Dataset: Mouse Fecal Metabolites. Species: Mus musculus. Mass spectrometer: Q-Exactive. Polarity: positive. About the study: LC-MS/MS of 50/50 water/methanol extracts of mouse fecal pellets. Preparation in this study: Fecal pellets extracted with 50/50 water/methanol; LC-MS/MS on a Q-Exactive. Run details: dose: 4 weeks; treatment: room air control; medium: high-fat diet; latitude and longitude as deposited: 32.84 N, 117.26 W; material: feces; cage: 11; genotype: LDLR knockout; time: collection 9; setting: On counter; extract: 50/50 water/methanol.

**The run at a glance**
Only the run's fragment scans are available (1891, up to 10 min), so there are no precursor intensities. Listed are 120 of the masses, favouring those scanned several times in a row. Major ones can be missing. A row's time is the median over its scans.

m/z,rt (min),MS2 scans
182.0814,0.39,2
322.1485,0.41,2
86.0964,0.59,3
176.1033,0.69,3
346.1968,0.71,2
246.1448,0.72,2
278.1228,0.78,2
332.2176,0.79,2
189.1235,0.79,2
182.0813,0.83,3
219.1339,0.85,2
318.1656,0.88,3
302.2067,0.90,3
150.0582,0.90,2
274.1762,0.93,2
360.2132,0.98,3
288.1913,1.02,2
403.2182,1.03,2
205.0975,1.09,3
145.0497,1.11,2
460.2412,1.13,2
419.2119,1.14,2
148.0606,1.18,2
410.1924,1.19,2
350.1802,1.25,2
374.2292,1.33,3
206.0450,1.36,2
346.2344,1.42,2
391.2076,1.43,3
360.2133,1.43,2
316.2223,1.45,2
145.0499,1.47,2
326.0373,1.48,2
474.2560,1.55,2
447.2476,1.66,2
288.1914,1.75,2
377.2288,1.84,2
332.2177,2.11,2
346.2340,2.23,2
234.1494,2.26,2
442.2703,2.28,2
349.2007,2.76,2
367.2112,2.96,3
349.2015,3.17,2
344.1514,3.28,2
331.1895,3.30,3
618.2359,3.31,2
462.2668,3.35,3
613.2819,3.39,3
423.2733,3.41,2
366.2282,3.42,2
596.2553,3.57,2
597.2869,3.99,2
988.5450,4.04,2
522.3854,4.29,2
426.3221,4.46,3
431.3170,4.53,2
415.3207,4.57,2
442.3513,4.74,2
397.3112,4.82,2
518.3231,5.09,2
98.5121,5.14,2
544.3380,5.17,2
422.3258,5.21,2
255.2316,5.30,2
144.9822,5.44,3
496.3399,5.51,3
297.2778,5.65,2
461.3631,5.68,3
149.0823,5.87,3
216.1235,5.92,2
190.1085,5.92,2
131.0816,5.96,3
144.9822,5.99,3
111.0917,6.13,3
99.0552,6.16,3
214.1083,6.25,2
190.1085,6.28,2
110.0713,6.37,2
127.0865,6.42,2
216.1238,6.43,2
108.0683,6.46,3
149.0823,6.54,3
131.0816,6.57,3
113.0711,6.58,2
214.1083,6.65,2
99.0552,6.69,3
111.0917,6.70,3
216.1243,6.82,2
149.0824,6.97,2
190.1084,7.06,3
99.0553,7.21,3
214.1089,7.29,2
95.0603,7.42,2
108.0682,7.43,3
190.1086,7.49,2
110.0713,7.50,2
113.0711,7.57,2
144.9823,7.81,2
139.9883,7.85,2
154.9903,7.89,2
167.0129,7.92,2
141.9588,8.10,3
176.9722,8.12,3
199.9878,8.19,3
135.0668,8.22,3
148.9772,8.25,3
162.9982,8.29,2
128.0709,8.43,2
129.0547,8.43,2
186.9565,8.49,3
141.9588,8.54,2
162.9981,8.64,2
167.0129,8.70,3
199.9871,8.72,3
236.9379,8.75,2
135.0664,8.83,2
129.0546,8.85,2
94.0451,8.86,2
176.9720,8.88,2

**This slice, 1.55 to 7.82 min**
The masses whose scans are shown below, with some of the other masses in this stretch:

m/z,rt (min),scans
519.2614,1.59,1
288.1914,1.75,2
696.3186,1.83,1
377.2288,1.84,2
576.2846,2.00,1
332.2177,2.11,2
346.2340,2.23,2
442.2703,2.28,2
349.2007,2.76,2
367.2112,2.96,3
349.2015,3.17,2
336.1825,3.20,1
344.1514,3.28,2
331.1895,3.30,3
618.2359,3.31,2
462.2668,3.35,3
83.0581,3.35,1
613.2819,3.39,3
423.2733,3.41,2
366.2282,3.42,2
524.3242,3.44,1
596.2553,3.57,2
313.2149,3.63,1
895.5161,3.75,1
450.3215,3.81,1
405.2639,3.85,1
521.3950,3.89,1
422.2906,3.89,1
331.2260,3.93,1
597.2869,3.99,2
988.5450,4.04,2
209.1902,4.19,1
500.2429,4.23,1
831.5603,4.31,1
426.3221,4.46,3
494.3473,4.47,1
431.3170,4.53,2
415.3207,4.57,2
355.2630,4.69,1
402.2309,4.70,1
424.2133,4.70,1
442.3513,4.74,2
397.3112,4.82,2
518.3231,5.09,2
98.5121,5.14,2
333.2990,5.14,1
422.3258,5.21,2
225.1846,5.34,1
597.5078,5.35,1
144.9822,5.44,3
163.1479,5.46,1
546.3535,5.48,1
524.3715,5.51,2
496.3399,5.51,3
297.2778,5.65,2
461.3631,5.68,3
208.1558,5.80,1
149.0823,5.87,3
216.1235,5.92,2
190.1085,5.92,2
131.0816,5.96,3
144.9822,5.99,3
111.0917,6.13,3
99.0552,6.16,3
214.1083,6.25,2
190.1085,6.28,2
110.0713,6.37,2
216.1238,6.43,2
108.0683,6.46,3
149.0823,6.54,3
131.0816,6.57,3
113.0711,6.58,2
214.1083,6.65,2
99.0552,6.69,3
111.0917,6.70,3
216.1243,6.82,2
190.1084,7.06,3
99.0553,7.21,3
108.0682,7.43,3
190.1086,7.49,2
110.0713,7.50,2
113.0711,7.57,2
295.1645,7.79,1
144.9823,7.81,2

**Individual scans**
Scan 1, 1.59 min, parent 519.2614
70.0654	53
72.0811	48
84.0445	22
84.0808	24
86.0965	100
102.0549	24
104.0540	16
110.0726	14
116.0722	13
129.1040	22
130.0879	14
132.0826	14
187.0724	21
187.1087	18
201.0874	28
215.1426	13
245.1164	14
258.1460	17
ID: By mass alone: 102.0549 C4H8NO2+, 86.0965 C5H12N+, 84.0808 C5H10N+, 84.0445 C4H6NO+, 72.0811 C4H10N+, 70.0654 C4H8N+. Often a marker: 86.0965 (leucine or isoleucine immonium), 84.0808 (lysine or pipecolate immonium), 84.0445 (glutamate or glutamine fragment); isomers are possible.

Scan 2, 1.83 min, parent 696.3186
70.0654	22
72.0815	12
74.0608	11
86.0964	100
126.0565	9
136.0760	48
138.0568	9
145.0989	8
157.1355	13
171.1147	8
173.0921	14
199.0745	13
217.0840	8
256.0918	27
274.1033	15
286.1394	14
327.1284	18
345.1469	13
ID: By mass alone: 173.0921 C7H13N2O3+, 136.0760 C8H10NO+, 86.0964 C5H12N+, 74.0608 C3H8NO+, 72.0815 C4H10N+, 70.0654 C4H8N+. Often a marker: 136.0760 (tyrosine immonium), 86.0964 (leucine or isoleucine immonium), 70.0654 (proline immonium); isomers are possible.

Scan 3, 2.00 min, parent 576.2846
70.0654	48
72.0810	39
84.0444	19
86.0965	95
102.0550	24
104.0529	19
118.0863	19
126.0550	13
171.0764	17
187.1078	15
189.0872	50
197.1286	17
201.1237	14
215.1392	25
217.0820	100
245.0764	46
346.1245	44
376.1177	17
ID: C24H42N5O11+; most likely C24H41N5O11 as [M+H]+. No structure assigned. This scan alone may not settle the call. (p = 0.83).
Fragment ions:
70.0654: C4H8N+
72.0810: C4H10N+
84.0444: C4H6NO+
86.0965: C5H12N+
102.0550: C4H8NO2+
118.0863: C5H12NO2+
126.0550: C6H8NO2+
171.0764: C7H11N2O3+
187.1078: C8H15N2O3+
189.0872: C7H13N2O4+
197.1286: C10H17N2O2+
201.1237: C9H17N2O3+
215.1392: C10H19N2O3+
217.0820: C8H13N2O5+
245.0764: C9H13N2O6+
346.1245: C13H20N3O8+

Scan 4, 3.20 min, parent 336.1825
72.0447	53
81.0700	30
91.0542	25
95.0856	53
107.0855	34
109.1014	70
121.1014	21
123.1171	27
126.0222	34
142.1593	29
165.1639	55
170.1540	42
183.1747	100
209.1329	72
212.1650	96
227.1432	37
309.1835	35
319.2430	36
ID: Tentative composition C18H26NO5+. The call may need more than this one scan. (p = 0.62).
Possible structures for C18H25NO5 [M+H]+ (probability):
alpha-CEHC glycine, Cc1c(C)c2c(c(C)c1O)CCC(C)(CCC(=O)NCC(=O)O)O2 (0.26)
none of these (0.74)
Fragment ions:
72.0447: C3H6NO+
81.0700: C6H9+
91.0542: C7H7+
95.0856: C7H11+
107.0855: C8H11+
109.1014: C8H13+
121.1014: C9H13+
123.1171: C9H15+
142.1593: C9H20N+
165.1639: C12H21+
170.1540: C10H20NO+
183.1747: C12H23O+
209.1329: C16H17+
212.1650: C12H22NO2+
227.1432: C16H19O+

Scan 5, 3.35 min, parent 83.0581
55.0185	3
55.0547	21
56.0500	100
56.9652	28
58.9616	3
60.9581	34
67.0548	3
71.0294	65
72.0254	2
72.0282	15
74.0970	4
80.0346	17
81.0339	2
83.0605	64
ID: Unassigned.

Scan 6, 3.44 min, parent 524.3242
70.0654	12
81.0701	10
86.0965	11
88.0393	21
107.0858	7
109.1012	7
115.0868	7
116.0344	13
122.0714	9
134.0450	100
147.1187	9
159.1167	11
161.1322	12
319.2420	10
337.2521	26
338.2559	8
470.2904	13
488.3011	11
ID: The ion is C28H46NO8+. (p = 1.00).
Fragment ions:
70.0654: C4H8N+
81.0701: C6H9+
86.0965: C5H12N+
88.0393: C3H6NO2+
107.0858: C8H11+
109.1012: C8H13+
116.0344: C4H6NO3+
134.0450: C4H8NO4+
159.1167: C12H15+
161.1322: C12H17+
470.2904: C28H40NO5+
488.3011: C28H42NO6+

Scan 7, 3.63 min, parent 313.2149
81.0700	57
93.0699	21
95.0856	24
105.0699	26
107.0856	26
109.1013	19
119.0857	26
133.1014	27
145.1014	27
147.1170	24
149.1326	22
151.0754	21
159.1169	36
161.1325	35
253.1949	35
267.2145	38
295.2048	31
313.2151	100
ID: The ion is C21H29O2+. (p = 0.99).
Fragment ions:
81.0700: C6H9+
93.0699: C7H9+
95.0856: C7H11+
105.0699: C8H9+
107.0856: C8H11+
109.1013: C8H13+
119.0857: C9H11+
133.1014: C10H13+
145.1014: C11H13+
147.1170: C11H15+
149.1326: C11H17+
151.0754: C9H11O2+
159.1169: C12H15+
161.1325: C12H17+
253.1949: C19H25+
295.2048: C21H27O+
313.2151: C21H29O2+ precursor

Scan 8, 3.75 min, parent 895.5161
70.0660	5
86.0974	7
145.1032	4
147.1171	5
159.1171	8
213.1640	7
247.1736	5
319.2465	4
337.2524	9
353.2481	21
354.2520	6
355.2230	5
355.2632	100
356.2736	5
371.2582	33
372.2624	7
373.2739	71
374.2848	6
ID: By mass alone: 159.1171 C12H15+, 147.1171 C11H15+, 86.0974 C5H12N+, 70.0660 C4H8N+.

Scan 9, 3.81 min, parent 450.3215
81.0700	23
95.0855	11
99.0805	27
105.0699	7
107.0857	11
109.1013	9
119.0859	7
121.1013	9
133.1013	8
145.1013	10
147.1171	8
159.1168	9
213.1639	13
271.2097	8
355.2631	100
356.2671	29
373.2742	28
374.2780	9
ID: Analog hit: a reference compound | CC(CCC(=O)O)C1CCC2C3C(O)CC4CC(NCC(=O)O)CCC4(C)C3CC(O)C12C | [M+H]+ | delta -15.9949 | -O. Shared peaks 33, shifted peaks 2. Ion C26H44NO5+, neutral C26H43NO5. Treat the relationship as a lead only.
Fragment ions:
81.0700: C6H9+
95.0855: C7H11+
105.0699: C8H9+
107.0857: C8H11+
109.1013: C8H13+
119.0859: C9H11+
121.1013: C9H13+
133.1013: C10H13+
145.1013: C11H13+
147.1171: C11H15+
159.1168: C12H15+
213.1639: C16H21+
355.2631: C24H35O2+
373.2742: C24H37O3+

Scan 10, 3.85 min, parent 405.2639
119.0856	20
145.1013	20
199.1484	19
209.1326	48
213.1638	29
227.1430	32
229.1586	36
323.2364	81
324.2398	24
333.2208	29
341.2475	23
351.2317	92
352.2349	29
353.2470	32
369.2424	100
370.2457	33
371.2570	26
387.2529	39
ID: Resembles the [M+H-2H2O]+ spectrum of 3alpha,6beta,7beta,12alpha-Tetrahydroxy-5beta-cholan-24-oic Acid (CC(CCC(=O)O)C1CCC2C3C(O)C(O)C4CC(O)CCC4(C)C3CC(O)C12C, m/z 389.2686); the precursor differs by +O. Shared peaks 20, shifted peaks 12. Ion formula C24H37O5+. The link is tentative.
Fragment ions:
119.0856: C9H11+
145.1013: C11H13+
199.1484: C15H19+
209.1326: C16H17+
213.1638: C16H21+
227.1430: C16H19O+
229.1586: C16H21O+
323.2364: C23H31O+
333.2208: C24H29O+
341.2475: C23H33O2+
351.2317: C24H31O2+
369.2424: C24H33O3+
387.2529: C24H35O4+

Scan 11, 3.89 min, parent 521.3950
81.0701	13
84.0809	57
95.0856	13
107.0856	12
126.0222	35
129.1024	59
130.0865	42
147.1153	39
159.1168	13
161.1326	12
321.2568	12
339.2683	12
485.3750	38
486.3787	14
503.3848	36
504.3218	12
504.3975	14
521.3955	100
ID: Lys-CDCA, C30H52N2O5, [M+H]+, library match (level 2). SMILES C(CCCCN)(NC(=O)CCC(C)C1CCC2C3C(O)CC4CC(O)CCC4(C)C3CCC12C)C(=O)O The spectrum does not separate it from Lys-HDCA (CC(CCC(=O)NC(CCCCN)C(=O)O)C1CCC2C3CC(O)C4CC(O)CCC4(C)C3CCC12C).
Fragment ions:
81.0701: C6H9+
84.0809: C5H10N+
95.0856: C7H11+
107.0856: C8H11+
129.1024: C6H13N2O+
130.0865: C6H12NO2+
159.1168: C12H15+
161.1326: C12H17+
485.3750: C30H49N2O3+
503.3848: C30H51N2O4+
521.3955: C30H53N2O5+ precursor

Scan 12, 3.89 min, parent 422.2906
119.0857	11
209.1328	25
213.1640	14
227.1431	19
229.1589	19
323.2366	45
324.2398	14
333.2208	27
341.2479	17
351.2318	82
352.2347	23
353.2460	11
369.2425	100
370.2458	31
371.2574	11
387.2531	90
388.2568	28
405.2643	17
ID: [M+NH4]+ of C24H36O5; a weak lead is 3a-7,12-diketo-cholanic-acid, CC(CCC(=O)O)C1CCC2C3C(=O)CC4CC(O)CCC4(C)C3CC(=O)C12C or something close to it. (p = 0.66).
Possible structures for C24H36O5 [M+NH4]+ (probability):
3a-7,12-diketo-cholanic-acid, CC(CCC(=O)O)C1CCC2C3C(=O)CC4CC(O)CCC4(C)C3CC(=O)C12C (0.34)
3alpha-Hydroxy-1,7-dioxo-5beta-cholan-24-oic Acid, CC(CCC(=O)O)C1CCC2C3C(=O)CC4CC(O)CC(=O)C4(C)C3CCC12C (0.05)
CC(CCC(=O)O)C1CCC2C3CC(=O)C4CC(=O)CCC4(C)C3CC(O)C12C (0.03)
none of these (0.58)
Fragment ions:
119.0857: C9H11+
209.1328: C16H17+
213.1640: C16H21+
227.1431: C16H19O+
229.1589: C16H21O+
323.2366: C23H31O+
333.2208: C24H29O+
341.2479: C23H33O2+
351.2318: C24H31O2+
369.2425: C24H33O3+
387.2531: C24H35O4+
405.2643: C24H37O5+

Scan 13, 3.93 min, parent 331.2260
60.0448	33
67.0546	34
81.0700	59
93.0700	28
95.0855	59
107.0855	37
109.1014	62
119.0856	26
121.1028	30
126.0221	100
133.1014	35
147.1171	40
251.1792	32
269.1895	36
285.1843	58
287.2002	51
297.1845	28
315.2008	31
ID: The ion is C21H31O3+. (p = 0.98).
Fragment ions:
67.0546: C5H7+
81.0700: C6H9+
93.0700: C7H9+
95.0855: C7H11+
107.0855: C8H11+
109.1014: C8H13+
119.0856: C9H11+
133.1014: C10H13+
147.1171: C11H15+
251.1792: C19H23+
269.1895: C19H25O+
285.1843: C19H25O2+
287.2002: C19H27O2+
297.1845: C20H25O2+

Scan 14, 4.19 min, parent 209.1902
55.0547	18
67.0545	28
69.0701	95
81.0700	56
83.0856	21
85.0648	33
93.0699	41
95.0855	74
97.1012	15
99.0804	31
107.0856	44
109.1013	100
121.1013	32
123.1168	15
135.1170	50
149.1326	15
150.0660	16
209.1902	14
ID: The ion is C14H25O+. (p = 1.00).
Fragment ions:
55.0547: C4H7+
67.0545: C5H7+
69.0701: C5H9+
81.0700: C6H9+
83.0856: C6H11+
85.0648: C5H9O+
93.0699: C7H9+
95.0855: C7H11+
97.1012: C7H13+
99.0804: C6H11O+
107.0856: C8H11+
109.1013: C8H13+
121.1013: C9H13+
123.1168: C9H15+
135.1170: C10H15+
149.1326: C11H17+
209.1902: C14H25O+ precursor

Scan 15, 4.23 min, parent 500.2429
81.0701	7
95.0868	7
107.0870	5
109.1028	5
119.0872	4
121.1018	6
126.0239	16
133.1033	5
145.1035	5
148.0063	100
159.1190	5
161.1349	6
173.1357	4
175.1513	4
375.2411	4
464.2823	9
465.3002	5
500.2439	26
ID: The ion is C26H39NNaO5S+. Another ion of the same compound would help confirm this. (p = 0.96).
Fragment ions:
81.0701: C6H9+
121.1018: C9H13+
148.0063: C4H6NO3S+
161.1349: C9H21S+
173.1357: C10H21S+
175.1513: C10H23S+
500.2439: C26H39NNaO5S+ precursor

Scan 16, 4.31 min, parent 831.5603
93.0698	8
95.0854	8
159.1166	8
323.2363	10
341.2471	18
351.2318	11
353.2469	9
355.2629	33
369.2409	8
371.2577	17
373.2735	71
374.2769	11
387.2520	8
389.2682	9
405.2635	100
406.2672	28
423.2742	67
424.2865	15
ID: The ion is C48H79O11+. Another ion of the same compound would help confirm this. (p = 0.92).
Fragment ions:
93.0698: C7H9+
95.0854: C7H11+
159.1166: C12H15+
323.2363: C23H31O+
341.2471: C23H33O2+
351.2318: C24H31O2+
353.2469: C24H33O2+
355.2629: C24H35O2+
369.2409: C24H33O3+
371.2577: C24H35O3+
373.2735: C24H37O3+
387.2520: C24H35O4+
389.2682: C24H37O4+
405.2635: C24H37O5+
423.2742: C24H39O6+

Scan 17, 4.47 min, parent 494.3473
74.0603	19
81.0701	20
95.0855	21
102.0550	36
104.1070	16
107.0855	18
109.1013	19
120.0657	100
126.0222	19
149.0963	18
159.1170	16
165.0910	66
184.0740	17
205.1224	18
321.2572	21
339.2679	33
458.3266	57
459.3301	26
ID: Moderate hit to Thr-UDCA, CC(O)C(NC(=O)CCC(C)C1CCC2C3C(O)CC4CC(O)CCC4(C)C3CCC12C)C(=O)O; C28H47NO6 as [M+H]+. The formula is firmer than the structure. The spectrum does not separate it from Thr-DCA (CC(O)C(NC(=O)CCC(C)C1CCC2C3CCC4CC(O)CCC4(C)C3CC(O)C12C)C(=O)O).
Fragment ions:
81.0701: C6H9+
95.0855: C7H11+
102.0550: C4H8NO2+
107.0855: C8H11+
109.1013: C8H13+
120.0657: C4H10NO3+
159.1170: C12H15+
458.3266: C28H44NO4+

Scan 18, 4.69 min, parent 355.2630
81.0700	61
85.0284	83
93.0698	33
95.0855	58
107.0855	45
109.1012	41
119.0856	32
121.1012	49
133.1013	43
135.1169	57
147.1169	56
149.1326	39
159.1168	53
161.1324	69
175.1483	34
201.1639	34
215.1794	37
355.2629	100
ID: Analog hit: ChenoDeoxyCholic acid | CC(CCC(=O)O)C1CCC2C3C(O)CC4CC(O)CCC4(C)C3CCC12C | [M+H-2H2O]+ | delta -2.0157 | -H2. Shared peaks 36, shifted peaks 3. That gives C24H35O2+. The formula is firmer than the structure.
Fragment ions:
81.0700: C6H9+
93.0698: C7H9+
95.0855: C7H11+
107.0855: C8H11+
109.1012: C8H13+
119.0856: C9H11+
121.1012: C9H13+
133.1013: C10H13+
135.1169: C10H15+
147.1169: C11H15+
149.1326: C11H17+
159.1168: C12H15+
161.1324: C12H17+
175.1483: C13H19+
201.1639: C15H21+
215.1794: C16H23+
355.2629: C24H35O2+ precursor

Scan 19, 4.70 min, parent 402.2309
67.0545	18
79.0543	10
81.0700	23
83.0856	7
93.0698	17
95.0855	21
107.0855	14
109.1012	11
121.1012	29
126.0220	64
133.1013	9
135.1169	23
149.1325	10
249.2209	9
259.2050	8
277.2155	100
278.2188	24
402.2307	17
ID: Tentatively the lipid FA 18:3;O amide of taurine (C20H35NO5S, [M+H]+). (p = 0.62).
Fragment ions:
67.0545: C5H7+
79.0543: C6H7+
81.0700: C6H9+
83.0856: C6H11+
93.0698: C7H9+
95.0855: C7H11+
107.0855: C8H11+
109.1012: C8H13+
121.1012: C9H13+
126.0220: C2H8NO3S+
133.1013: C10H13+
135.1169: C10H15+
149.1325: C11H17+
249.2209: C17H29O+
259.2050: C18H27O+
277.2155: C18H29O2+
402.2307: C20H36NO5S+ precursor

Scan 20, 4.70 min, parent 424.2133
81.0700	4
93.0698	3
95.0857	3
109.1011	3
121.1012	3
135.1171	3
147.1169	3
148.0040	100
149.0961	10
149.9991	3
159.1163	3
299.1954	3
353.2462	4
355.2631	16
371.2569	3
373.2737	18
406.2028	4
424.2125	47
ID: Appears at about the same time as scan 19, and the two masses fit one molecule, C20H35NO5S, as [M+H]+ there and [M+Na]+ here. That would make the ion C20H35NNaO5S+.
Fragment ions:
81.0700: C6H9+
148.0040: C2H7NNaO3S+
149.0961: C10H13O+
406.2028: C20H33NNaO4S+
424.2125: C20H35NNaO5S+ precursor

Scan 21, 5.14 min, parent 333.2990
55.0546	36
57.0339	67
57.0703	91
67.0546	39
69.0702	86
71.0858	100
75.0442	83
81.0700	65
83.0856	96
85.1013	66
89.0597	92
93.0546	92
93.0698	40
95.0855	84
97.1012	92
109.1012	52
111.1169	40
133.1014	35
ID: C19H41O4+; most likely C19H40O4 as [M+H]+. No structure assigned. This scan alone may not settle the call. (p = 0.91).
Fragment ions:
55.0546: C4H7+
57.0339: C3H5O+
57.0703: C4H9+
67.0546: C5H7+
69.0702: C5H9+
71.0858: C5H11+
75.0442: C3H7O2+
81.0700: C6H9+
83.0856: C6H11+
85.1013: C6H13+
93.0546: C3H9O3+
93.0698: C7H9+
95.0855: C7H11+
97.1012: C7H13+
109.1012: C8H13+
111.1169: C8H15+
133.1014: C10H13+

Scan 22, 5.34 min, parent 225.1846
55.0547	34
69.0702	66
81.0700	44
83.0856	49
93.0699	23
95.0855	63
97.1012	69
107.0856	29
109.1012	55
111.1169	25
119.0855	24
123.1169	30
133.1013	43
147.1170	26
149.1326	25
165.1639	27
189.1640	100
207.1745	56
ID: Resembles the [M+H-H2O]+ spectrum of 12-Hydroxy lauric acid (O=C(O)CCCCCCCCCCCO, m/z 199.1693); the precursor differs by +C2H2. (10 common, 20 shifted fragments) That gives C14H25O2+. Probably C2H2 more (two carbons and a double bond); the site is not known. Treat the relationship as a lead only.
Fragment ions:
55.0547: C4H7+
69.0702: C5H9+
81.0700: C6H9+
83.0856: C6H11+
93.0699: C7H9+
95.0855: C7H11+
97.1012: C7H13+
107.0856: C8H11+
109.1012: C8H13+
111.1169: C8H15+
119.0855: C9H11+
123.1169: C9H15+
147.1170: C11H15+
149.1326: C11H17+
165.1639: C12H21+
189.1640: C14H21+
207.1745: C14H23O+

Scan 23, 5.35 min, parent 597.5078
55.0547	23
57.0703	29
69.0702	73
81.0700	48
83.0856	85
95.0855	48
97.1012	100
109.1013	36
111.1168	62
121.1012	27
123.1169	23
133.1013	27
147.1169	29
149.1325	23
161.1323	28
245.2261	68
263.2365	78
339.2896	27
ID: The ion is C36H69O6+. (p = 0.92). Class: Fatty Acyls.
Fragment ions:
55.0547: C4H7+
57.0703: C4H9+
69.0702: C5H9+
81.0700: C6H9+
83.0856: C6H11+
95.0855: C7H11+
97.1012: C7H13+
109.1013: C8H13+
111.1168: C8H15+
121.1012: C9H13+
123.1169: C9H15+
133.1013: C10H13+
147.1169: C11H15+
149.1325: C11H17+
161.1323: C12H17+
245.2261: C18H29+
263.2365: C18H31O+
339.2896: C21H39O3+

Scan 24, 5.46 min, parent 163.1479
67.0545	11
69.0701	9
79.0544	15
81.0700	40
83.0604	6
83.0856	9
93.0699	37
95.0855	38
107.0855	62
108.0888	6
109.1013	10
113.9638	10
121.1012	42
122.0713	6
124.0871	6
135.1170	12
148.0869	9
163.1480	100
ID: The ion is C12H19+. May be an in-source fragment. (p = 1.00).
Fragment ions:
67.0545: C5H7+
69.0701: C5H9+
79.0544: C6H7+
81.0700: C6H9+
83.0856: C6H11+
93.0699: C7H9+
95.0855: C7H11+
107.0855: C8H11+
109.1013: C8H13+
121.1012: C9H13+
135.1170: C10H15+
163.1480: C12H19+ precursor

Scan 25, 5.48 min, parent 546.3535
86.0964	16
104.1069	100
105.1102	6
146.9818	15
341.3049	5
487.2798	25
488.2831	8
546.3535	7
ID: The ion is C26H54NNaO7P+. (p = 1.00). Class: Glycerophospholipids.
Fragment ions:
86.0964: C5H12N+
104.1069: C5H14NO+
146.9818: C2H5NaO4P+
341.3049: C21H41O3+
487.2798: C23H45NaO7P+
546.3535: C26H54NNaO7P+ precursor

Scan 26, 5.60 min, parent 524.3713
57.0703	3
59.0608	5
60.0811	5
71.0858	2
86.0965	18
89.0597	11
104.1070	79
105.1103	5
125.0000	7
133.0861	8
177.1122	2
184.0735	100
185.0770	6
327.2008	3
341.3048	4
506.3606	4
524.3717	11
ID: Fragments are those of a lysophosphatidylcholine. Mass fits LPC 18:0, C26H54NO7P, as [M+H]+.
Fragment ions:
60.0811: C3H10N+
86.0965: C5H12N+
104.1070: C5H14NO+
125.0000: C2H6O4P+
184.0735: C5H15NO4P+
524.3717: C26H55NO7P+ precursor

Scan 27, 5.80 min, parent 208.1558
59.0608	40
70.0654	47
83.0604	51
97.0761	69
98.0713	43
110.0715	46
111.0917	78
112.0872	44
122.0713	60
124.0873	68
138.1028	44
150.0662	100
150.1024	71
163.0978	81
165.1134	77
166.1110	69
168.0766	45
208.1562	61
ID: The ion is C10H18N5+. (p = 0.92).
Fragment ions:
59.0608: C2H7N2+
70.0654: C4H8N+
83.0604: C4H7N2+
97.0761: C5H9N2+
98.0713: C4H8N3+
110.0715: C5H8N3+
111.0917: C6H11N2+
112.0872: C5H10N3+
122.0713: C6H8N3+
124.0873: C6H10N3+
138.1028: C7H12N3+
150.1024: C8H12N3+
163.0978: C8H11N4+
165.1134: C8H13N4+
208.1562: C10H18N5+ precursor

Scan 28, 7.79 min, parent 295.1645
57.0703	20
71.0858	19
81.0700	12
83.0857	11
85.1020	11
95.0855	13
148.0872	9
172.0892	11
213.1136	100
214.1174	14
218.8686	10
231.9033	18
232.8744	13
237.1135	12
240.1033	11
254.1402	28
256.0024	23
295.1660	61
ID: By mass alone: 95.0855 C7H11+, 85.1020 C6H13+, 83.0857 C6H11+, 81.0700 C6H9+, 71.0858 C5H11+, 57.0703 C4H9+. Ranked ion formulas (unconfirmed): C15H23N2O4+, score 0.31.

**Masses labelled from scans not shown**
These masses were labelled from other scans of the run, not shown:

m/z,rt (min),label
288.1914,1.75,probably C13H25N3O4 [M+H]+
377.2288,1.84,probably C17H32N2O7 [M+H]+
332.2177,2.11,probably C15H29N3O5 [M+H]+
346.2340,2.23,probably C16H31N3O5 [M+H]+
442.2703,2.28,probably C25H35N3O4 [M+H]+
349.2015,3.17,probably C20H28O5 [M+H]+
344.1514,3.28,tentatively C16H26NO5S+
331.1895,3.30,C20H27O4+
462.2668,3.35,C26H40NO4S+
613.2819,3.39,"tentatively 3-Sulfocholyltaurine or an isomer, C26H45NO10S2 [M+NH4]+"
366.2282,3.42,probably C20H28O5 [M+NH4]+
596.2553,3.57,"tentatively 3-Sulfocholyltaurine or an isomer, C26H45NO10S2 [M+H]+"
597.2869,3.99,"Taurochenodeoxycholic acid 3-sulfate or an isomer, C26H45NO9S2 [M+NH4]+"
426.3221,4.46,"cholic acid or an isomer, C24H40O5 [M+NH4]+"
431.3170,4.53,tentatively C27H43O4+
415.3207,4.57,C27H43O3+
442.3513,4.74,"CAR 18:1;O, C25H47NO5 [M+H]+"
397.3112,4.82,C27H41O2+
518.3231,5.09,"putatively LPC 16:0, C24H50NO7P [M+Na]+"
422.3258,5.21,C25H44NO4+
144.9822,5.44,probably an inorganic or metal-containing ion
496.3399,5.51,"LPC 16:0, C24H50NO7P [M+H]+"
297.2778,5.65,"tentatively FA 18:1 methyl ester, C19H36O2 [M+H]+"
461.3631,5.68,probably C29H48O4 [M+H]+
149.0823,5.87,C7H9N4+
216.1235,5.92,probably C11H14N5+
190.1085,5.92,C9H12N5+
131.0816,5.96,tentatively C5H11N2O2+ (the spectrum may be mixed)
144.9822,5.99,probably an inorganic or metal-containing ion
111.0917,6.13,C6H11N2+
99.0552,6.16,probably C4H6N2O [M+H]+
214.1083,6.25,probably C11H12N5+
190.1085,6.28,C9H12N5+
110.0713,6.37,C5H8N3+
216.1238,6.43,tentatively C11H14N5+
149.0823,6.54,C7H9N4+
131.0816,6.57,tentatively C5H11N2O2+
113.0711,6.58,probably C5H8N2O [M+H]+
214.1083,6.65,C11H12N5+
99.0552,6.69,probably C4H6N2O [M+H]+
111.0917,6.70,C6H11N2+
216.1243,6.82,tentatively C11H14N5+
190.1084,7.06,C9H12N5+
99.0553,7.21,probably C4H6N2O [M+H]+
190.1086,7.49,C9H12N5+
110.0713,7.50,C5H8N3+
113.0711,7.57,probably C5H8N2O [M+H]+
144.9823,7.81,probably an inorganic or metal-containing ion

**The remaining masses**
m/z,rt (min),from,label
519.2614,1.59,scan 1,unlabelled
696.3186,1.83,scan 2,unlabelled
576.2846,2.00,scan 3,probably C24H41N5O11 [M+H]+
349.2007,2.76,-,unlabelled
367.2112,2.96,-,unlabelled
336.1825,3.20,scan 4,tentatively C18H26NO5+
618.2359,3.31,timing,probably [M+Na]+ of the molecule that gives 613.2819 (tentatively 3-Sulfocholyltaurine or an isomer)
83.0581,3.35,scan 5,unlabelled
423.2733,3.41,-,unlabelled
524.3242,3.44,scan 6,C28H46NO8+
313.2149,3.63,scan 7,C21H29O2+
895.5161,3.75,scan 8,unlabelled
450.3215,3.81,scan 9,probably C26H43NO5 [M+H]+
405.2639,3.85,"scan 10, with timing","probably [M+H]+ of the molecule that gives 422.2906 (tentatively 3a-7,12-diketo-cholanic-acid or an isomer)"
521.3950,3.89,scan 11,"putatively Lys-CDCA or an isomer, C30H52N2O5 [M+H]+"
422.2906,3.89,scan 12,"tentatively 3a-7,12-diketo-cholanic-acid or an isomer, C24H36O5 [M+NH4]+"
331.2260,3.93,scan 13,C21H31O3+
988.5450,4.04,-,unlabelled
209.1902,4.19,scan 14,C14H25O+
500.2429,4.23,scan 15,probably C26H39NNaO5S+
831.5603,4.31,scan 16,probably C48H79O11+
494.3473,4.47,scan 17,"tentatively Thr-UDCA or an isomer, C28H47NO6 [M+H]+"
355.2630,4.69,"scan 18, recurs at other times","C24H35O2+ (perhaps background, or a peak's tail)"
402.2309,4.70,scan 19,"tentatively FA 18:3;O amide of taurine, C20H35NO5S [M+H]+"
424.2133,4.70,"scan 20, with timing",probably [M+Na]+ of the molecule that gives 402.2309 (tentatively FA 18:3;O amide of taurine)
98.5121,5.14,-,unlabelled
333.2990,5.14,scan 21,probably C19H40O4 [M+H]+
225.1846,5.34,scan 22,C14H25O2+
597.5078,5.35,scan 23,C36H69O6+
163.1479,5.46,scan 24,C12H19+
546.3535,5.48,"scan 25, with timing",probably [M+Na]+ of the molecule that gives 524.3715 (LPC 18:0)
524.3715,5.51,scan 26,"LPC 18:0, C26H54NO7P [M+H]+"
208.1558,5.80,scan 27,C10H18N5+
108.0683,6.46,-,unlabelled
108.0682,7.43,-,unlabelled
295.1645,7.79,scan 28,unlabelled

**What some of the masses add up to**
- At 3.39 min, 2 masses probably come from one molecule, tentatively 3-Sulfocholyltaurine or an isomer (C26H45NO10S2): 613.2819 [M+NH4]+ and 618.2359 [M+Na]+.
- At 3.89 min, 2 masses probably come from one molecule, tentatively 3a-7,12-diketo-cholanic-acid or an isomer (C24H36O5): 422.2906 [M+NH4]+ and 405.2639 [M+H]+.
- At 4.70 min, 2 masses probably come from one molecule, tentatively FA 18:3;O amide of taurine (C20H35NO5S): 402.2309 [M+H]+ and 424.2133 [M+Na]+.
- At 5.51 min, 2 masses probably come from one molecule, LPC 18:0 (C26H54NO7P): 524.3715 [M+H]+ and 546.3535 [M+Na]+.